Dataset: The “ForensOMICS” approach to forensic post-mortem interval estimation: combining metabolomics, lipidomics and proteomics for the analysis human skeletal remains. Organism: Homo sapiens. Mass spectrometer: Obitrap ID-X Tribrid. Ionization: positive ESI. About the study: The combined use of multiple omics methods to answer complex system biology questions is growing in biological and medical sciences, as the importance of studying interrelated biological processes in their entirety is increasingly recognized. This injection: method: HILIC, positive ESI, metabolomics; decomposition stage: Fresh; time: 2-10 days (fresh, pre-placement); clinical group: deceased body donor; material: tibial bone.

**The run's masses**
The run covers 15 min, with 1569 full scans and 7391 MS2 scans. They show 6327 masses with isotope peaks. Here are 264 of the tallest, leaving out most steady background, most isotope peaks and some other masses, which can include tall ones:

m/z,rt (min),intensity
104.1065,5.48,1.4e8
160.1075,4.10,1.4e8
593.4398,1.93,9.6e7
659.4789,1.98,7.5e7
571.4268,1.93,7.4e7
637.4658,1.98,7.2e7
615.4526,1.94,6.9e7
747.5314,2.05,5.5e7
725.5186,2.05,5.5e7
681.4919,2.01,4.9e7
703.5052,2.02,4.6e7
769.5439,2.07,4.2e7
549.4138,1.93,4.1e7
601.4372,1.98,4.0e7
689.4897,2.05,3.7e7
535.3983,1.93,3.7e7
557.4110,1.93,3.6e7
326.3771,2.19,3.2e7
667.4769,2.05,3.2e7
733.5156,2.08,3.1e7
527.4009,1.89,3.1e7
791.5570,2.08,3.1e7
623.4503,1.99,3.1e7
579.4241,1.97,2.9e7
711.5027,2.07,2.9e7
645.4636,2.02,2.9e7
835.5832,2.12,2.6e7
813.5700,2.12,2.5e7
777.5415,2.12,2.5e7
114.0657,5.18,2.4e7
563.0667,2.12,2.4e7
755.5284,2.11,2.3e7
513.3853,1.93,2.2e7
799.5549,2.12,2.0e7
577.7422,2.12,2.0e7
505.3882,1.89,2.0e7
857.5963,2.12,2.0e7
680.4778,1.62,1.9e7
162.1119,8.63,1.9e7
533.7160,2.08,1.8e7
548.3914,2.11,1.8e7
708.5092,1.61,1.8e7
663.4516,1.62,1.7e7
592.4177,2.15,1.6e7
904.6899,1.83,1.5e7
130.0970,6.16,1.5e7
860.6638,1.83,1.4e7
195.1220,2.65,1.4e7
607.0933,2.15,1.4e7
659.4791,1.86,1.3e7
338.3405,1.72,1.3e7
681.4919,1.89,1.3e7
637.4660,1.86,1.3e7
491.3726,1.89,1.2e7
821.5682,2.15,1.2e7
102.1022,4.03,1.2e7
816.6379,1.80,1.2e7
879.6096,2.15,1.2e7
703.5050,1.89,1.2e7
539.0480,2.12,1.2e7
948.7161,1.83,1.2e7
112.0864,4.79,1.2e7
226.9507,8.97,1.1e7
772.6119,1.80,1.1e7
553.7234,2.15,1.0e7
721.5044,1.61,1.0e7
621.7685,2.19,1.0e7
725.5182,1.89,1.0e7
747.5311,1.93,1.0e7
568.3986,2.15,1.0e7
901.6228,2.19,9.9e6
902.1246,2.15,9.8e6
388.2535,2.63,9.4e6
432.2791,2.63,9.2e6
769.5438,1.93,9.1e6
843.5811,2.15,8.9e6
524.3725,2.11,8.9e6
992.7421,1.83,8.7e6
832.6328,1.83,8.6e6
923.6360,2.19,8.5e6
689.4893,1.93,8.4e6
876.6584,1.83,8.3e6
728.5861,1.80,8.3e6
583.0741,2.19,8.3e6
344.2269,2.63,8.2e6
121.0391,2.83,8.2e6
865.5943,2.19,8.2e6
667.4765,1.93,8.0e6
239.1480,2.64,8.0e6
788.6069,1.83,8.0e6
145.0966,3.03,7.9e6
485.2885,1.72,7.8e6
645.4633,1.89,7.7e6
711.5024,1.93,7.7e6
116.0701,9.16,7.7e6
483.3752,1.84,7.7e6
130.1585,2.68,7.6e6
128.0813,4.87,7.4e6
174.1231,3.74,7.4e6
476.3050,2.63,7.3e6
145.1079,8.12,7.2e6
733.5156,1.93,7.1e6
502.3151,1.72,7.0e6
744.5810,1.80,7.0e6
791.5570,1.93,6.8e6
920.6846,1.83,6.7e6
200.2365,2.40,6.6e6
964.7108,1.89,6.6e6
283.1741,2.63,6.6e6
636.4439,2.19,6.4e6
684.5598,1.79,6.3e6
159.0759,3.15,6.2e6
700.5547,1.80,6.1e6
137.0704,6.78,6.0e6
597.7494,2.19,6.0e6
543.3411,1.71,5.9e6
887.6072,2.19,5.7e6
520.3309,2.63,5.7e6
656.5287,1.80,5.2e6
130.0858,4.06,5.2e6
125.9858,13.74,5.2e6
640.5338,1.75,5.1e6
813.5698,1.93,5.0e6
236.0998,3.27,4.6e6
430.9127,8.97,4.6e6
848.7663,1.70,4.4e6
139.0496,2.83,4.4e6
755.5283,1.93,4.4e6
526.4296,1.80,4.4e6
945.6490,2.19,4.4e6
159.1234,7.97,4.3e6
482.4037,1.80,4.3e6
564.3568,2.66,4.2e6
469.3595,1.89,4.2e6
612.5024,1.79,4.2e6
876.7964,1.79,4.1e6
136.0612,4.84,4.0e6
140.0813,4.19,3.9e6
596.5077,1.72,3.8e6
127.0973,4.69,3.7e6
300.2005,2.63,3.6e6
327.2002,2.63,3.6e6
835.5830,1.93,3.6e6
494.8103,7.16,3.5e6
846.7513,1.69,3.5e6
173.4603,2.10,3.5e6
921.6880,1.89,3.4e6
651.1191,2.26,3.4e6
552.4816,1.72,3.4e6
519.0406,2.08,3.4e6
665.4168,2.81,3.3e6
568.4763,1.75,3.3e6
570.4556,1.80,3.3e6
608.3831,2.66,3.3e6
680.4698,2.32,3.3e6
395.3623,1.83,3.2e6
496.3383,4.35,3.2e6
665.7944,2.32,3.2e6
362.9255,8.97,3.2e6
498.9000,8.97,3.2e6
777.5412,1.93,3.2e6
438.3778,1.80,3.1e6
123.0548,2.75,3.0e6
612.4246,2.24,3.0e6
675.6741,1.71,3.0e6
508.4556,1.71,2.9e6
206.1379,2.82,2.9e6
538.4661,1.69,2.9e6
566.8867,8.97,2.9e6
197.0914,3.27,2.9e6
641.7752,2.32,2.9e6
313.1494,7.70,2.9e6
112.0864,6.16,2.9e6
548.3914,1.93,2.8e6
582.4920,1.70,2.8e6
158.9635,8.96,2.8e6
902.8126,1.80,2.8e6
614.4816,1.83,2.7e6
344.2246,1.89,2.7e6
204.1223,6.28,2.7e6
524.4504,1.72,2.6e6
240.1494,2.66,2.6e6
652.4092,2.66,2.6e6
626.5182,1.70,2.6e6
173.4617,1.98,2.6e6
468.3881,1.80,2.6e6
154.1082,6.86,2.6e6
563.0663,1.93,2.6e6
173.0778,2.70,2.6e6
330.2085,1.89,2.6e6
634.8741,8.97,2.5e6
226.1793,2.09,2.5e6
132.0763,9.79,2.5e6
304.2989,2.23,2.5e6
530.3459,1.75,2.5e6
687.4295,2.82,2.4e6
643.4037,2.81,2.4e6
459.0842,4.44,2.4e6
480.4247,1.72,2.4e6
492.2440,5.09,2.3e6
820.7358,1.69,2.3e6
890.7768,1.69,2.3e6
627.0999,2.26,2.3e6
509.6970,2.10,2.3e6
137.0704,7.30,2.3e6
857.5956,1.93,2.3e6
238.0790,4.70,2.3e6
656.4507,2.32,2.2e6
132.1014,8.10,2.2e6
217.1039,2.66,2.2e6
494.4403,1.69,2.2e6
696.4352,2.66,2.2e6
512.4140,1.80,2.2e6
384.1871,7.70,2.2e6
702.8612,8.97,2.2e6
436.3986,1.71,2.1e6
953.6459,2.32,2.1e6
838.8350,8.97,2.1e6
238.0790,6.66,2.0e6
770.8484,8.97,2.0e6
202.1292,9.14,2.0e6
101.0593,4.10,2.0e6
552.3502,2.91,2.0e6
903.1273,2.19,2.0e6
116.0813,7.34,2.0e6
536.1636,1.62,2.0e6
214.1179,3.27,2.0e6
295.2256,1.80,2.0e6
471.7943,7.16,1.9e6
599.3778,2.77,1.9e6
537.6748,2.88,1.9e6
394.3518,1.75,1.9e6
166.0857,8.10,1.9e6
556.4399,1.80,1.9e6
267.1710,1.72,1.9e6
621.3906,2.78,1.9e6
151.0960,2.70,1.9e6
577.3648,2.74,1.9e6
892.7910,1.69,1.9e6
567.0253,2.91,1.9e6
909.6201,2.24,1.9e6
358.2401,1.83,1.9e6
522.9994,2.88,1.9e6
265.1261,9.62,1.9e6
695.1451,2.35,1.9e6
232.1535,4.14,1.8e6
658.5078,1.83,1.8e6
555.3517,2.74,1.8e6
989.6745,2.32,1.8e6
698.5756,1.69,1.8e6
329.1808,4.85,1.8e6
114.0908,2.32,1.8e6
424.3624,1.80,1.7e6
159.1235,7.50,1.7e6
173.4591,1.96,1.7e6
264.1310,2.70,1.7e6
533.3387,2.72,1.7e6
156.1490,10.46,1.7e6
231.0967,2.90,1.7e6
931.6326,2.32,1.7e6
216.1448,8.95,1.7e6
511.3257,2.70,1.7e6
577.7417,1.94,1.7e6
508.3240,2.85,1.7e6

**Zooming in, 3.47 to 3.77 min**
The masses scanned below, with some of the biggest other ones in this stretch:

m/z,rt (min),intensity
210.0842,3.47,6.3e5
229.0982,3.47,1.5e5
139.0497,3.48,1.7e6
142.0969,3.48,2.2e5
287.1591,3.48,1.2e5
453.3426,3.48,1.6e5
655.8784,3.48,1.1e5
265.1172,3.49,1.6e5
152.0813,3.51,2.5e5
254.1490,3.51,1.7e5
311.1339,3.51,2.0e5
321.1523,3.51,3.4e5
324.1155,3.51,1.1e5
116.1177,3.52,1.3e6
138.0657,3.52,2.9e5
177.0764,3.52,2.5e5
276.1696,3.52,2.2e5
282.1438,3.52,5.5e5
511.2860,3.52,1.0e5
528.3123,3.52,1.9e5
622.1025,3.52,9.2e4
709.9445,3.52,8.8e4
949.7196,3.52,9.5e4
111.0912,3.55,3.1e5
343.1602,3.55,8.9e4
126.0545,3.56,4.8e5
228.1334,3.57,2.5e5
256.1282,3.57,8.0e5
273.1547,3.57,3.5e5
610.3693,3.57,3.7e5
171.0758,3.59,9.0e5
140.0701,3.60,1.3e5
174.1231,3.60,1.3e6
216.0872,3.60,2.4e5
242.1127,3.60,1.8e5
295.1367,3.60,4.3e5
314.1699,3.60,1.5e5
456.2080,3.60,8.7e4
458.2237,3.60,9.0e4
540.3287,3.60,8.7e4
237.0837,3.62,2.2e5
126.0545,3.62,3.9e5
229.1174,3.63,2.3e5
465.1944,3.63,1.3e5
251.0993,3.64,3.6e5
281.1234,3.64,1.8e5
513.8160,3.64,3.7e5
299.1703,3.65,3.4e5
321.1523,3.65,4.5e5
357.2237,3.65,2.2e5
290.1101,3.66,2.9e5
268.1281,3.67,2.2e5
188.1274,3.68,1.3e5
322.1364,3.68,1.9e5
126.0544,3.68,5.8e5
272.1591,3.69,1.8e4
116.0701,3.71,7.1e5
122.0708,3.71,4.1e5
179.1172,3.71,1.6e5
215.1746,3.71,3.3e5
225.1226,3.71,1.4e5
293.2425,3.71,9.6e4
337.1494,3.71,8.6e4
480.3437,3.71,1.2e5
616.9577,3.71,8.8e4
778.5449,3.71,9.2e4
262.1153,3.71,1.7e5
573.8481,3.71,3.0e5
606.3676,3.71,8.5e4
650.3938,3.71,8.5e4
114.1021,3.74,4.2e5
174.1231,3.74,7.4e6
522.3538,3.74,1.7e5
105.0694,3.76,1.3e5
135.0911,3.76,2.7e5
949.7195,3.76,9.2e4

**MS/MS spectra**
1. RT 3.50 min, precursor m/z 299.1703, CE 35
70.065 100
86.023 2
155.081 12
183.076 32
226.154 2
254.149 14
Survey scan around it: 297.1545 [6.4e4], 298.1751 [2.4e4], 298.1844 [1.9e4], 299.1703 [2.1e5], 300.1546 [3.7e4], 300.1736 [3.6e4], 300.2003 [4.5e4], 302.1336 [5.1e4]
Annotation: The ion is C13H23N4O4+. Estimated probability 0.98.
Peak formulas, by exact mass: m/z 254.149 C12H20N3O3+ (CH3NO lost); m/z 183.076 C8H11N2O3+; m/z 155.081 C7H11N2O2+; m/z 70.065 C4H8N+

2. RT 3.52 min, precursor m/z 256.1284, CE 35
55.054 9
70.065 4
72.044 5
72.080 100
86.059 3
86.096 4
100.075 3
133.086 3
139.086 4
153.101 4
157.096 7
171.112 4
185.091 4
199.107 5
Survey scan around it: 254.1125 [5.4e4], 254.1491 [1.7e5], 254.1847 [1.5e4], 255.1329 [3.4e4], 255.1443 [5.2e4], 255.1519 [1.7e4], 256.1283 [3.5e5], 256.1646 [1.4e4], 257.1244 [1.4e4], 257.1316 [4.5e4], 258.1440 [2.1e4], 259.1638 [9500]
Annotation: The ion is C11H18N3O4+. Estimated probability 0.99. Class: Carboxylic acids and derivatives.
Peak formulas, by exact mass: m/z 199.107 C9H15N2O3+ (C2H3NO lost); m/z 185.091 C8H13N2O3+ (C3H5NO lost); m/z 157.096 C7H13N2O2+ (C4H5NO2 lost); m/z 139.086 C7H11N2O+; m/z 86.096 C5H12N+; m/z 72.080 C4H10N+; m/z 72.044 C3H6NO+; m/z 70.065 C4H8N+; m/z 55.054 C4H7+

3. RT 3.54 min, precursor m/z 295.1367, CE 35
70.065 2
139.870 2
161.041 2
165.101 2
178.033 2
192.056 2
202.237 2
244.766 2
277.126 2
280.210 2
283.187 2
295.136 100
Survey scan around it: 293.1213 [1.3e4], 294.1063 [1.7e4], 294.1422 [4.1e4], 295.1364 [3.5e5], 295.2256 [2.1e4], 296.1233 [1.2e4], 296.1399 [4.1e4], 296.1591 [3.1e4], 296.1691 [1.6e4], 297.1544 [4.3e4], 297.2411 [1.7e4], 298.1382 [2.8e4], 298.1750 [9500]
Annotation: The ion is C11H20N4NaO4+. This ion alone may not settle the call.

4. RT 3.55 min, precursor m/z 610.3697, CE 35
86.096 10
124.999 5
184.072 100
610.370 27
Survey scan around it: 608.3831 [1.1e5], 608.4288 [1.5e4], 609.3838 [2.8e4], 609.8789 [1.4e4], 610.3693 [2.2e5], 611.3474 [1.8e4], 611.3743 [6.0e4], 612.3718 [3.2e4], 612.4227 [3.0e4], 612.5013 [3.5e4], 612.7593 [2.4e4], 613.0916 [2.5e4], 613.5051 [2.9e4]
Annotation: A weak lead: PC 21:1;O2, C29H56NO10P, [M+H]+. Estimated probability 0.95.
Peak formulas, by exact mass: m/z 610.370 C29H57NO10P+ precursor; m/z 184.072 C5H15NO4P+; m/z 124.999 C2H6O4P+; m/z 86.096 C5H12N+

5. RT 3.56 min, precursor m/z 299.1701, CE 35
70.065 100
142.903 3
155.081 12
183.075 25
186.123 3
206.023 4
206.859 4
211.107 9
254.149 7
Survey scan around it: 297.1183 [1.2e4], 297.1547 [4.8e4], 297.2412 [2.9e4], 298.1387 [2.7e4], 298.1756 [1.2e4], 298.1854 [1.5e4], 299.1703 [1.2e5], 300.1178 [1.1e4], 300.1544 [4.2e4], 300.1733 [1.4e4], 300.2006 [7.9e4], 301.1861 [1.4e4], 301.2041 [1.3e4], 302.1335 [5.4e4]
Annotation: The ion is C13H23N4O4+. Estimated probability 0.98.
Peak formulas, by exact mass: m/z 254.149 C12H20N3O3+ (CH3NO lost); m/z 211.107 C10H15N2O3+ (C3H8N2O lost); m/z 183.075 C8H11N2O3+; m/z 155.081 C7H11N2O2+; m/z 70.065 C4H8N+

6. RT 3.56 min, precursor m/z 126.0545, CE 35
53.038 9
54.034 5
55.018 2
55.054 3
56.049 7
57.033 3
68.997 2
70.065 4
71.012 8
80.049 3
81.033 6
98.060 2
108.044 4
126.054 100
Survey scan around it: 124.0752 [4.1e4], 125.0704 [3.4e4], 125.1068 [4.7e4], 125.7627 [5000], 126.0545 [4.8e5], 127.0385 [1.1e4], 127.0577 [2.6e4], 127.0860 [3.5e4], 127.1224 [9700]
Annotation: The ion is C6H8NO2+. Estimated probability 1.00.
Peak formulas, by exact mass: m/z 126.054 C6H8NO2+ precursor; m/z 108.044 C6H6NO+ (H2O lost); m/z 98.060 C5H8NO+ (CO lost); m/z 81.033 C5H5O+ (CH3NO lost); m/z 80.049 C5H6N+ (CH2O2 lost); m/z 71.012 C3H3O2+ (C3H5N lost); m/z 70.065 C4H8N+ (C2O2 lost); m/z 68.997 C3HO2+ (C3H7N lost); m/z 57.033 C3H5O+ (C3H3NO lost); m/z 56.049 C3H6N+ (C3H2O2 lost); m/z 55.054 C4H7+ (C2HNO2 lost); m/z 55.018 C3H3O+ (C3H5NO lost); m/z 54.034 C3H4N+ (C3H4O2 lost); m/z 53.038 C4H5+ (C2H3NO2 lost)

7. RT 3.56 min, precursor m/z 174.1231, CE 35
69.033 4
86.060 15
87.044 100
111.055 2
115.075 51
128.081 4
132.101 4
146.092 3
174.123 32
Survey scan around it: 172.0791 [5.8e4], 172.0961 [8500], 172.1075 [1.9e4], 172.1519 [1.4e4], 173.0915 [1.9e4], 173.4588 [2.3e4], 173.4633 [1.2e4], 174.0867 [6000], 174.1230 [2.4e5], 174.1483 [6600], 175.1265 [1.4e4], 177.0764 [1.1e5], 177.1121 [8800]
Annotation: Likely formula C7H15N3O2 ([M+H]+, ion C7H16N3O2+). Estimated probability 0.98. Class: Carboxylic acids and derivatives.
Chance of each structure for C7H15N3O2 [M+H]+: ethyl 4-(diaminomethylideneamino)butanoate, CCOC(=O)CCCNC(=N)N (in silico): 17%; other: 83%
Peak formulas, by exact mass: m/z 174.123 C7H16N3O2+ precursor; m/z 115.075 C6H11O2+ (CH5N3 lost); m/z 87.044 C4H7O2+ (C3H9N3 lost); m/z 86.060 C4H8NO+ (C3H8N2O lost)

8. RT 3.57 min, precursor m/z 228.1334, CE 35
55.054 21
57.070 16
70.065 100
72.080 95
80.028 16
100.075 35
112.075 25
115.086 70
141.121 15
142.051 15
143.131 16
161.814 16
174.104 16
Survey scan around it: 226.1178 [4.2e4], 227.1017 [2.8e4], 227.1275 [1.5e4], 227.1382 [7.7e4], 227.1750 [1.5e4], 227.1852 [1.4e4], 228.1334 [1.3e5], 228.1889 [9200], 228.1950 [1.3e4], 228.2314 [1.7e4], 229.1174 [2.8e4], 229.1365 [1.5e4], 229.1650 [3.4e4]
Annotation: Tentative composition C10H18N3O3+. Estimated probability 0.72.
Peak formulas, by exact mass: m/z 115.086 C5H11N2O+; m/z 112.075 C6H10NO+; m/z 100.075 C5H10NO+; m/z 72.080 C4H10N+; m/z 70.065 C4H8N+; m/z 57.070 C4H9+; m/z 55.054 C4H7+

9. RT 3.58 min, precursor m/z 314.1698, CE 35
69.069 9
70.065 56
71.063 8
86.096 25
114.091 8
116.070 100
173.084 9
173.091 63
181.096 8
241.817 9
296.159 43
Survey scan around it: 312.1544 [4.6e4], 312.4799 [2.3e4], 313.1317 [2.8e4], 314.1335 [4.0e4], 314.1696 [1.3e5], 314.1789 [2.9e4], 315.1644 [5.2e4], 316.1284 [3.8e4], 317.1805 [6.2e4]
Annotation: Likely formula C14H23N3O5 ([M+H]+, ion C14H24N3O5+). Estimated probability 0.99. Class: Polypeptides.
Chance of each structure for C14H23N3O5 [M+H]+: CC(C)CC(NC=O)C(=O)NCC(=O)N1CCCC1C(=O)O (in silico): 9%; CCC(C)C(NC=O)C(=O)NCC(=O)N1CCCC1C(=O)O (in silico): 5%; other: 86%
Peak formulas, by exact mass: m/z 296.159 C14H22N3O4+ (H2O lost); m/z 181.096 C9H13N2O2+; m/z 173.091 C7H13N2O3+; m/z 116.070 C5H10NO2+; m/z 114.091 C6H12NO+; m/z 86.096 C5H12N+; m/z 70.065 C4H8N+; m/z 69.069 C5H9+

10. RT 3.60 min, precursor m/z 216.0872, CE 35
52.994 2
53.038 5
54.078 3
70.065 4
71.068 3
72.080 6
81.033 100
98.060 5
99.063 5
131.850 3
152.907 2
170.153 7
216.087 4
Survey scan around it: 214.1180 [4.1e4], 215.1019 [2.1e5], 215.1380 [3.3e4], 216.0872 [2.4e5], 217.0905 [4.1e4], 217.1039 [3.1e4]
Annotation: Tentatively kinetin, c1coc(CNc2[nH]cnc3ncnc2-3)c1 or a related isomer (C10H9N5O, [M+H]+). Estimated probability 0.65. Class: Imidazopyrimidines.
Chance of each structure for C10H9N5O [M+H]+: kinetin, c1coc(CNc2[nH]cnc3ncnc2-3)c1: 43%; 3-(furan-2-ylmethyl)-7H-purin-6-imine, N=c1ncn(Cc2ccco2)c2nc[nH]c12: 6%; N-(furan-2-ylmethyl)-1H-pyrazolo[5,4-d]pyrimidin-4-amine, c1coc(CN=c2ncnc3[nH][nH]cc2-3)c1: 6%; 9-(furan-2-ylmethyl)purin-6-amine, Nc1ncnc2c1ncn2Cc1ccco1: 3%; other: 42%
Peak formulas, by exact mass: m/z 216.087 C10H10N5O+ precursor; m/z 81.033 C5H5O+; m/z 53.038 C4H5+

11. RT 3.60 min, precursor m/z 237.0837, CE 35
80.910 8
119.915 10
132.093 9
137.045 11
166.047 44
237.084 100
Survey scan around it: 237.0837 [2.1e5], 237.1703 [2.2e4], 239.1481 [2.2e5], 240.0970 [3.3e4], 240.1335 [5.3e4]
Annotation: Tentative composition C9H14N2NaO4+. A better scan would help confirm this. Estimated probability 0.82.
Peak formulas, by exact mass: m/z 237.084 C9H14N2NaO4+ precursor; m/z 166.047 C6H9NNaO3+ (C3H5NO lost)

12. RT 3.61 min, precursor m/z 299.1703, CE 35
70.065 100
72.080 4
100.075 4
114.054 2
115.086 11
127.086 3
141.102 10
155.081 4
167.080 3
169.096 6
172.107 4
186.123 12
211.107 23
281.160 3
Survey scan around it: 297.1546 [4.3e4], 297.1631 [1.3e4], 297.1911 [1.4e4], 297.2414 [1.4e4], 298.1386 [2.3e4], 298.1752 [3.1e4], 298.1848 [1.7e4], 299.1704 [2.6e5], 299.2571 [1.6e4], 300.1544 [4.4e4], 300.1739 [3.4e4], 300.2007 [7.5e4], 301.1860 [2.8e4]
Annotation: Likely formula C13H22N4O4 ([M+H]+, ion C13H23N4O4+). Estimated probability 0.93.
Chance of each structure for C13H22N4O4 [M+H]+: CC(C)C(NC=O)C(=O)NCC(=O)N1CCCC1C(N)=O (in silico): 13%; other: 87%
Peak formulas, by exact mass: m/z 211.107 C10H15N2O3+ (C3H8N2O lost); m/z 186.123 C8H16N3O2+; m/z 172.107 C7H14N3O2+; m/z 169.096 C8H13N2O2+; m/z 155.081 C7H11N2O2+; m/z 141.102 C7H13N2O+; m/z 115.086 C5H11N2O+; m/z 70.065 C4H8N+

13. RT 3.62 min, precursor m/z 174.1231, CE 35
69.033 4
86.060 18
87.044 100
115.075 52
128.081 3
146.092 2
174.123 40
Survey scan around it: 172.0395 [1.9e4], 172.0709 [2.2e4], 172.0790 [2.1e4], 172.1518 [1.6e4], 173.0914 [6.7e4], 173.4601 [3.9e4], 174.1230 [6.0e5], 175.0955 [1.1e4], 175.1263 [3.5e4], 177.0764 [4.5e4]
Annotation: Likely formula C7H15N3O2 ([M+H]+, ion C7H16N3O2+). Estimated probability 0.99. Class: Carboxylic acids and derivatives.
Chance of each structure for C7H15N3O2 [M+H]+: ethyl 4-(diaminomethylideneamino)butanoate, CCOC(=O)CCCNC(=N)N (in silico): 17%; other: 83%
Peak formulas, by exact mass: m/z 174.123 C7H16N3O2+ precursor; m/z 115.075 C6H11O2+ (CH5N3 lost); m/z 87.044 C4H7O2+ (C3H9N3 lost); m/z 86.060 C4H8NO+ (C3H8N2O lost)

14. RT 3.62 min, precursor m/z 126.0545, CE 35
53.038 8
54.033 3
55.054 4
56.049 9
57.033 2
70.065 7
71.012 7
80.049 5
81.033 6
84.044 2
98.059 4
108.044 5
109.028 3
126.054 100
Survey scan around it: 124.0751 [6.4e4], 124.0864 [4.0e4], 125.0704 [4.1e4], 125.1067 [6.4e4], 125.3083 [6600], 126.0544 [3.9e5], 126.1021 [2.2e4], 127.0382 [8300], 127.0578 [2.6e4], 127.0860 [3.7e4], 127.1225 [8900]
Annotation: The ion is C6H8NO2+. Estimated probability 1.00.
Peak formulas, by exact mass: m/z 126.054 C6H8NO2+ precursor; m/z 109.028 C6H5O2+ (NH3 lost); m/z 108.044 C6H6NO+ (H2O lost); m/z 98.059 C5H8NO+ (CO lost); m/z 84.044 C4H6NO+ (C2H2O lost); m/z 81.033 C5H5O+ (CH3NO lost); m/z 80.049 C5H6N+ (CH2O2 lost); m/z 71.012 C3H3O2+ (C3H5N lost); m/z 70.065 C4H8N+ (C2O2 lost); m/z 57.033 C3H5O+ (C3H3NO lost); m/z 56.049 C3H6N+ (C3H2O2 lost); m/z 55.054 C4H7+ (C2HNO2 lost); m/z 54.033 C3H4N+ (C3H4O2 lost); m/z 53.038 C4H5+ (C2H3NO2 lost)

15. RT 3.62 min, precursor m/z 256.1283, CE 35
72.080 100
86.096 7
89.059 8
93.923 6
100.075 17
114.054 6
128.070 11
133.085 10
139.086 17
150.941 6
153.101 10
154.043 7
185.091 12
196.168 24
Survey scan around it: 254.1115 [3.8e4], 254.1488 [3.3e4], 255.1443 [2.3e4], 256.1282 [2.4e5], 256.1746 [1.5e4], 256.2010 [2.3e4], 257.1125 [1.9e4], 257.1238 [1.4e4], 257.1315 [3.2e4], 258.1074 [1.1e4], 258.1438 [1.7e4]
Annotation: The ion is C11H18N3O4+. Estimated probability 0.99. Class: Carboxylic acids and derivatives.
Peak formulas, by exact mass: m/z 185.091 C8H13N2O3+ (C3H5NO lost); m/z 153.101 C8H13N2O+; m/z 139.086 C7H11N2O+; m/z 133.085 C6H13O3+; m/z 128.070 C6H10NO2+; m/z 114.054 C5H8NO2+; m/z 100.075 C5H10NO+; m/z 89.059 C4H9O2+; m/z 86.096 C5H12N+; m/z 72.080 C4H10N+

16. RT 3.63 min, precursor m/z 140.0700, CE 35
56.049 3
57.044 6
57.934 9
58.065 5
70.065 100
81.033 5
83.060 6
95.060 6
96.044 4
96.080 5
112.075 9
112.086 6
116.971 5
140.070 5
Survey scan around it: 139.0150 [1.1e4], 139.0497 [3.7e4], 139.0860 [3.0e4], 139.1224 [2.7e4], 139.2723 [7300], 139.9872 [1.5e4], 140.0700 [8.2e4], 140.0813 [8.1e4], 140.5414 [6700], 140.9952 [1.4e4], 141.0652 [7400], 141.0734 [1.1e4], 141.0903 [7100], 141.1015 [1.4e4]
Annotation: The ion is C7H10NO2+. Estimated probability 1.00.
Peak formulas, by exact mass: m/z 140.070 C7H10NO2+ precursor; m/z 112.075 C6H10NO+ (CO lost); m/z 96.080 C6H10N+ (CO2 lost); m/z 96.044 C5H6NO+ (C2H4O lost); m/z 81.033 C5H5O+ (C2H5NO lost); m/z 70.065 C4H8N+ (C3H2O2 lost); m/z 58.065 C3H8N+ (C4H2O2 lost)

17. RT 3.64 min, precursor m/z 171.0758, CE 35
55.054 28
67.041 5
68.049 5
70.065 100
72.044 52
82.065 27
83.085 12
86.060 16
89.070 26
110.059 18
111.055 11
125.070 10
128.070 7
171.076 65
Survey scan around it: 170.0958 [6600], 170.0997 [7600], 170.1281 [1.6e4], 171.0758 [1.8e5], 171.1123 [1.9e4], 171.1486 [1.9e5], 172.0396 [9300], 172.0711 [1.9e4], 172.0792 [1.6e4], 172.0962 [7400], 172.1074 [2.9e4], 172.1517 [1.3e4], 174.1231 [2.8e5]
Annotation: The ion is C7H11N2O3+. Estimated probability 0.99.
Peak formulas, by exact mass: m/z 171.076 C7H11N2O3+ precursor; m/z 128.070 C6H10NO2+ (HNCO lost); m/z 125.070 C6H9N2O+ (CH2O2 lost); m/z 111.055 C5H7N2O+ (C2H4O2 lost); m/z 110.059 C6H8NO+ (CH3NO2 lost); m/z 89.070 C3H9N2O+ (C4H2O2 lost); m/z 86.060 C4H8NO+ (C3H3NO2 lost); m/z 83.085 C6H11+ (CN2O3 lost); m/z 82.065 C5H8N+ (C2H3NO3 lost); m/z 72.044 C3H6NO+ (C4H5NO2 lost); m/z 70.065 C4H8N+; m/z 68.049 C4H6N+; m/z 55.054 C4H7+

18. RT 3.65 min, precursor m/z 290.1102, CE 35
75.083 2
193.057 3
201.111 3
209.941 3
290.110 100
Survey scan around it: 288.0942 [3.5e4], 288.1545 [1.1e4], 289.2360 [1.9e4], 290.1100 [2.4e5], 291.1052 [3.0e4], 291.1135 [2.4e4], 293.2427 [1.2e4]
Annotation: Tentative composition C12H17N3NaO4+. Estimated probability 0.62.
Peak formulas, by exact mass: m/z 290.110 C12H17N3NaO4+ precursor; m/z 201.111 C10H17O4+ (C2N3Na lost); m/z 193.057 C7H10N2NaO3+ (C5H7NO lost)

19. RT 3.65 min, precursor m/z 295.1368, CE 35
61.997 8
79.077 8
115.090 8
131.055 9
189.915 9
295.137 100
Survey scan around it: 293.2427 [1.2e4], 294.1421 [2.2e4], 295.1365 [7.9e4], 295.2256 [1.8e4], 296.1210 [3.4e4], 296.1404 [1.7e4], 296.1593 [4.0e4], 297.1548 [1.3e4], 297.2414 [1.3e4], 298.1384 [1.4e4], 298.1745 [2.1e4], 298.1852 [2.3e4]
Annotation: The ion is C11H20N4NaO4+. This ion alone may not settle the call.

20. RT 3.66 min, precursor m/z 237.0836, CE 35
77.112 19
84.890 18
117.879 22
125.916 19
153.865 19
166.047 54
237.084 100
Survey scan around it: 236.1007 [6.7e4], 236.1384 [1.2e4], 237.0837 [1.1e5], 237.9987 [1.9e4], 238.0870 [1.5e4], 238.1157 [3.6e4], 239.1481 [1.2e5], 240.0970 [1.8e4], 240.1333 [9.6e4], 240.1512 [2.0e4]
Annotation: Tentative composition C9H14N2NaO4+. A better scan would help confirm this.

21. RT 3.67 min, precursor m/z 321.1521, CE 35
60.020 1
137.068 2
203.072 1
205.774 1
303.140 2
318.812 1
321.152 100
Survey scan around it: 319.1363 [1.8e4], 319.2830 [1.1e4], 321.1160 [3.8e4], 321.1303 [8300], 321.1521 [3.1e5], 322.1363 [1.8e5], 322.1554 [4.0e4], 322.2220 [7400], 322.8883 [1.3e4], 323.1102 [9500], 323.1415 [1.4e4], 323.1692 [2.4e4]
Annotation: Comes out with scan 12, and together they fit one molecule, C13H22N4O4, as [M+H]+ there and [M+Na]+ here. That would make the ion C13H22N4NaO4+.

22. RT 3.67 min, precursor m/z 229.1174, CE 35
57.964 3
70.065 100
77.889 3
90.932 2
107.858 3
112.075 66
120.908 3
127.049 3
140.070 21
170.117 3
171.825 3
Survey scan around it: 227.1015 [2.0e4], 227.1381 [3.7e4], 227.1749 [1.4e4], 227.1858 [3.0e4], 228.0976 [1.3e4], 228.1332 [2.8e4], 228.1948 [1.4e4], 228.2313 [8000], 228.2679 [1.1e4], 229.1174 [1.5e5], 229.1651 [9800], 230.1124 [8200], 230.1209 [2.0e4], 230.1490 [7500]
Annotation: Likely formula C10H16N2O4 ([M+H]+, ion C10H17N2O4+). Estimated probability 1.00. Class: Carboxylic acids and derivatives.
Chance of each structure for C10H16N2O4 [M+H]+: CC(=O)N1CCCC1C(=O)NC(C)C(=O)O (in silico): 11%; other: 89%
Peak formulas, by exact mass: m/z 140.070 C7H10NO2+ (C3H7NO2 lost); m/z 112.075 C6H10NO+; m/z 70.065 C4H8N+

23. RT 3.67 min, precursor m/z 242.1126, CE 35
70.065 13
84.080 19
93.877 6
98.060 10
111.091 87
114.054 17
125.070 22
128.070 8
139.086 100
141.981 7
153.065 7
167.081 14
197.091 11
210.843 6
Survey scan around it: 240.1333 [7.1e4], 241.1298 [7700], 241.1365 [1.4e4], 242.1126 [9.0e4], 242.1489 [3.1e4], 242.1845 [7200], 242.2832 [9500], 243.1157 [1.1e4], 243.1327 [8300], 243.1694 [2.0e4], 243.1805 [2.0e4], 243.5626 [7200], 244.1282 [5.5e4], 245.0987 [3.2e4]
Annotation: Likely formula C10H15N3O4 ([M+H]+, ion C10H16N3O4+). Estimated probability 0.74. Class: Carboxylic acids and derivatives.
Peak formulas, by exact mass: m/z 197.091 C9H13N2O3+ (CH3NO lost); m/z 167.081 C8H11N2O2+ (C2H5NO2 lost); m/z 153.065 C7H9N2O2+ (C3H7NO2 lost); m/z 139.086 C7H11N2O+; m/z 128.070 C6H10NO2+; m/z 125.070 C6H9N2O+; m/z 114.054 C5H8NO2+; m/z 111.091 C6H11N2+; m/z 98.060 C5H8NO+; m/z 84.080 C5H10N+; m/z 70.065 C4H8N+

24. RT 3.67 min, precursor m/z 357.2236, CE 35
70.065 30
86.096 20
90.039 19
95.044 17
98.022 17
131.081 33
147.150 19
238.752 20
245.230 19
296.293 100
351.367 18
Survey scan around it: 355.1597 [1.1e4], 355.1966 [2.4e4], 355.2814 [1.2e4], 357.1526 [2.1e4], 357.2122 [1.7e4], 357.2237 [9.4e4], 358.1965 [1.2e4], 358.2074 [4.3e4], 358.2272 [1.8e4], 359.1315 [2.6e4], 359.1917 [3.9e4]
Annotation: Not annotated.

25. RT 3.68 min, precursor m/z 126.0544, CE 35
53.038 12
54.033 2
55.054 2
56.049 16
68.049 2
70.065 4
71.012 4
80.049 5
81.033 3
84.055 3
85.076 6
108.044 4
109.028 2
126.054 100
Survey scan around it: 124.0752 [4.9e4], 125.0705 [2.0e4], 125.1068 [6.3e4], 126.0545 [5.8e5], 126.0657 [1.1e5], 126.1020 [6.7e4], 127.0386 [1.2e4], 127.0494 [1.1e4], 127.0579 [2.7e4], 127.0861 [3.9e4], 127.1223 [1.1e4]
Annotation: The ion is C6H8NO2+. Estimated probability 1.00.
Peak formulas, by exact mass: m/z 126.054 C6H8NO2+ precursor; m/z 109.028 C6H5O2+ (NH3 lost); m/z 108.044 C6H6NO+ (H2O lost); m/z 81.033 C5H5O+ (CH3NO lost); m/z 80.049 C5H6N+ (CH2O2 lost); m/z 71.012 C3H3O2+ (C3H5N lost); m/z 70.065 C4H8N+ (C2O2 lost); m/z 68.049 C4H6N+ (C2H2O2 lost); m/z 56.049 C3H6N+ (C3H2O2 lost); m/z 55.054 C4H7+ (C2HNO2 lost); m/z 54.033 C3H4N+ (C3H4O2 lost); m/z 53.038 C4H5+ (C2H3NO2 lost)

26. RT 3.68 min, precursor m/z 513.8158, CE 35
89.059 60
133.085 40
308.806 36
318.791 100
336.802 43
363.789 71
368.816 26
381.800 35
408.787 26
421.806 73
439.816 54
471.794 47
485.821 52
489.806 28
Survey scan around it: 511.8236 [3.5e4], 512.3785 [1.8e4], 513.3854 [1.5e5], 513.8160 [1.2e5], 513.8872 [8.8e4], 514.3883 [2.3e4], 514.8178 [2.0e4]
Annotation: Likely inorganic or metal-containing ion. Estimated probability 0.80. The spectrum may be mixed.

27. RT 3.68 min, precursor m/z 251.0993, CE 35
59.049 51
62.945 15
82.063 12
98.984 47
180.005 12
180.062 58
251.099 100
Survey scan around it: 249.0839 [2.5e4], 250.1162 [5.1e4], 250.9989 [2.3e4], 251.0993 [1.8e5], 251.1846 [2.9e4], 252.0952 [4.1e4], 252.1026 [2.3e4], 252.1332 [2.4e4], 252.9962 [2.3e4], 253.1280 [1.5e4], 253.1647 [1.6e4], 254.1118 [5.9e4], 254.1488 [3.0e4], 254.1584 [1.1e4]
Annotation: Likely formula C10H16N2O4 ([M+Na]+, ion C10H16N2NaO4+). This ion alone may not settle the call. Estimated probability 0.93.
Peak formulas, by exact mass: m/z 251.099 C10H16N2NaO4+ precursor; m/z 180.062 C7H11NNaO3+ (C3H5NO lost); m/z 82.063 C3H9NNa+; m/z 59.049 C3H7O+

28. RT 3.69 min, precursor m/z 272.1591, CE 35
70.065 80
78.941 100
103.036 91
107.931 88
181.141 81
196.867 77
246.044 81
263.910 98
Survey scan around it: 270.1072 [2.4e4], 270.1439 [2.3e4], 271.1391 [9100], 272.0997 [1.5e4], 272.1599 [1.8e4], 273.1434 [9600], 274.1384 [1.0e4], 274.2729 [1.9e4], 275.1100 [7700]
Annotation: Tentative composition C12H22N3O4+. A better scan would help confirm this. Much of the strong signal is not assigned to this ion.

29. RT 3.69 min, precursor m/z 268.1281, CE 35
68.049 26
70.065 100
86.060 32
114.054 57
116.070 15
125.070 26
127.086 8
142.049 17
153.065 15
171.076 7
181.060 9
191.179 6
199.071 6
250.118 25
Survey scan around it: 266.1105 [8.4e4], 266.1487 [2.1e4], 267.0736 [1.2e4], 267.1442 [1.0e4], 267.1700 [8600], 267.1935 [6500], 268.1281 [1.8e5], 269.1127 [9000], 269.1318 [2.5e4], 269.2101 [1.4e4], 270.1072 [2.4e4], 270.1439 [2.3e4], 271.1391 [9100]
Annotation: Likely formula C12H17N3O4 ([M+H]+, ion C12H18N3O4+). Estimated probability 0.95.
Peak formulas, by exact mass: m/z 250.118 C12H16N3O3+ (H2O lost); m/z 199.071 C8H11N2O4+ (C4H7N lost); m/z 181.060 C8H9N2O3+ (C4H9NO lost); m/z 171.076 C7H11N2O3+ (C5H7NO lost); m/z 153.065 C7H9N2O2+; m/z 142.049 C6H8NO3+; m/z 127.086 C6H11N2O+; m/z 125.070 C6H9N2O+; m/z 116.070 C5H10NO2+; m/z 114.054 C5H8NO2+; m/z 86.060 C4H8NO+; m/z 70.065 C4H8N+; m/z 68.049 C4H6N+

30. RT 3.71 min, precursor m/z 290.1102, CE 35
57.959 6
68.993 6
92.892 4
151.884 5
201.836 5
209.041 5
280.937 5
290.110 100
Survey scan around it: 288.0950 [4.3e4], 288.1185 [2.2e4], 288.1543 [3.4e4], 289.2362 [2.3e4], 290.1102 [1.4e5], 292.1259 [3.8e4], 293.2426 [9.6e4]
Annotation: The ion is C12H17N3NaO4+. This ion alone may not settle the call.

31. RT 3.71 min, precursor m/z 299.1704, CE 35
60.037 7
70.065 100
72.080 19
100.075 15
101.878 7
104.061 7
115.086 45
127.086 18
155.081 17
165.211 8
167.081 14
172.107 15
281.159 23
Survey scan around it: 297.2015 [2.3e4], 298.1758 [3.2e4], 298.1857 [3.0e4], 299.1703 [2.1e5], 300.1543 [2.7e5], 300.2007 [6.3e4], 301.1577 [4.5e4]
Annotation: Likely formula C13H22N4O4 ([M+H]+, ion C13H23N4O4+). Estimated probability 0.96.
Chance of each structure for C13H22N4O4 [M+H]+: CC(C)C(NC=O)C(=O)NCC(=O)N1CCCC1C(N)=O (in silico): 13%; other: 87%
Peak formulas, by exact mass: m/z 281.159 C13H21N4O3+ (H2O lost); m/z 172.107 C7H14N3O2+; m/z 167.081 C8H11N2O2+; m/z 155.081 C7H11N2O2+; m/z 127.086 C6H11N2O+; m/z 115.086 C5H11N2O+; m/z 100.075 C5H10NO+; m/z 72.080 C4H10N+; m/z 70.065 C4H8N+

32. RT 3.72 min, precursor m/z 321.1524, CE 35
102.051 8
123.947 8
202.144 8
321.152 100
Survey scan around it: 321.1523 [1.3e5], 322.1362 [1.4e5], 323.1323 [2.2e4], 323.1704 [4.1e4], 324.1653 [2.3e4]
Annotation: Comes out with scan 12, and together they fit one molecule, C13H22N4O4, as [M+H]+ there and [M+Na]+ here. That would make the ion C13H22N4NaO4+.

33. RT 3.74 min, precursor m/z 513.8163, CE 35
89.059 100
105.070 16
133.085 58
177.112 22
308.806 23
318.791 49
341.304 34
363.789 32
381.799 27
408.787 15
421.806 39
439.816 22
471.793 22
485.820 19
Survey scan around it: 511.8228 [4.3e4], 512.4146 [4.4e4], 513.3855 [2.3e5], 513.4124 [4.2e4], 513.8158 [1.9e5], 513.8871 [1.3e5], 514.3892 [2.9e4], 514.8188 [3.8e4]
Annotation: Likely inorganic or metal-containing ion. Estimated probability 0.80. The spectrum may be mixed.

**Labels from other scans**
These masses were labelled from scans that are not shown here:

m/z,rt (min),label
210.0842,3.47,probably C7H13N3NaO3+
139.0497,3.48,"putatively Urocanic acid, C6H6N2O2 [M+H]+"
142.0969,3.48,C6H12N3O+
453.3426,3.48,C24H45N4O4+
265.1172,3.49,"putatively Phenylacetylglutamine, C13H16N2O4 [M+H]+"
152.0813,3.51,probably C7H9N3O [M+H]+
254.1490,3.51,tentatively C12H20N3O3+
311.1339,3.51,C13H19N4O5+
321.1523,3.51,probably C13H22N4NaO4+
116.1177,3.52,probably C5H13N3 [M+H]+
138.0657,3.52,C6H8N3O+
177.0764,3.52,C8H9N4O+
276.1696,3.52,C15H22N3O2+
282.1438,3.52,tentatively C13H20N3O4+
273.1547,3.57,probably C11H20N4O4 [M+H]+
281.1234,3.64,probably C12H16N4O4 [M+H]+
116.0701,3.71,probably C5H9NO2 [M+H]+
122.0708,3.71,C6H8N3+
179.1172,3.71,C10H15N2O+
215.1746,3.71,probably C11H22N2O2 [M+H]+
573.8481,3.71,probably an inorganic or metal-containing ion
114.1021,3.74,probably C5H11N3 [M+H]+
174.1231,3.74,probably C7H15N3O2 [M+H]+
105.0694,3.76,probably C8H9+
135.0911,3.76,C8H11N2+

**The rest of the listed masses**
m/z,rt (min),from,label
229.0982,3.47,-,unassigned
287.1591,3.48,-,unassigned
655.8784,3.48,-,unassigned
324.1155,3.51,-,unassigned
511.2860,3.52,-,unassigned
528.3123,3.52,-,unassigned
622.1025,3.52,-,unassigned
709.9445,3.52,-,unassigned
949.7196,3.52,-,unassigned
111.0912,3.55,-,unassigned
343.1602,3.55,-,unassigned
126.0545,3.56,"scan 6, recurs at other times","C6H8NO2+ (perhaps background, or a peak's tail)"
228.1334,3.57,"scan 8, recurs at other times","tentatively C10H18N3O3+ (perhaps background, or a peak's tail)"
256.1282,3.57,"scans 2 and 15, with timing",probably [M+H-NH3]+ of the molecule that gives 273.1547 (C11H20N4O4)
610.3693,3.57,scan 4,"tentatively PC 21:1;O2, C29H56NO10P [M+H]+"
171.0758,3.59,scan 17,C7H11N2O3+
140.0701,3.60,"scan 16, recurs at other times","C7H10NO2+ (perhaps background, or a peak's tail)"
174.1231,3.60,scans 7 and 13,probably C7H15N3O2 [M+H]+
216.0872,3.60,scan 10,"tentatively kinetin or an isomer, C10H9N5O [M+H]+"
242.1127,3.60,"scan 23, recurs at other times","probably C10H15N3O4 [M+H]+ (perhaps background, or a peak's tail)"
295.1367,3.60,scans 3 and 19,probably C11H20N4NaO4+
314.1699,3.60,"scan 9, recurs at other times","probably C14H23N3O5 [M+H]+ (perhaps background, or a peak's tail)"
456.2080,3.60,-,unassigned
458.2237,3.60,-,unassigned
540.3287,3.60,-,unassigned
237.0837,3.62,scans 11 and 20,tentatively C9H14N2NaO4+
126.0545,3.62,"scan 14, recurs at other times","C6H8NO2+ (perhaps background, or a peak's tail)"
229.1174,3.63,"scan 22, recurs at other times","probably C10H16N2O4 [M+H]+ (perhaps background, or a peak's tail)"
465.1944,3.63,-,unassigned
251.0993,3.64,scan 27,probably C10H16N2O4 [M+Na]+
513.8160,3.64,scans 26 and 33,probably an inorganic or metal-containing ion
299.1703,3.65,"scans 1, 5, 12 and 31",probably C13H22N4O4 [M+H]+
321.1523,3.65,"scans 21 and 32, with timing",probably [M+Na]+ of the molecule that gives 299.1703 (C13H22N4O4)
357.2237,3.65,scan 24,unassigned
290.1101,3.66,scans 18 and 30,tentatively C12H17N3NaO4+
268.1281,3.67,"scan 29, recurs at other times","probably C12H17N3O4 [M+H]+ (perhaps background, or a peak's tail)"
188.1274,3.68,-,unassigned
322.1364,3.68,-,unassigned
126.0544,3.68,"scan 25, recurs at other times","C6H8NO2+ (perhaps background, or a peak's tail)"
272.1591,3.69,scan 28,tentatively C12H22N3O4+ (the spectrum may be mixed)
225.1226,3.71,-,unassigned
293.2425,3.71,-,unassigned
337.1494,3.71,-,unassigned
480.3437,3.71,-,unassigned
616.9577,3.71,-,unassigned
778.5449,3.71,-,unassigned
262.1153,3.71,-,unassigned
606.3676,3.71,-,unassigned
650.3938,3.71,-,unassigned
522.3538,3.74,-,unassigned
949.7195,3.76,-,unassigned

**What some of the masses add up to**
- At 3.57 min, 2 masses probably come from one molecule, C11H20N4O4: 273.1547 [M+H]+ and 256.1282 [M+H-NH3]+.
- At 3.65 min, 2 masses probably come from one molecule, C13H22N4O4: 299.1703 [M+H]+ and 321.1523 [M+Na]+.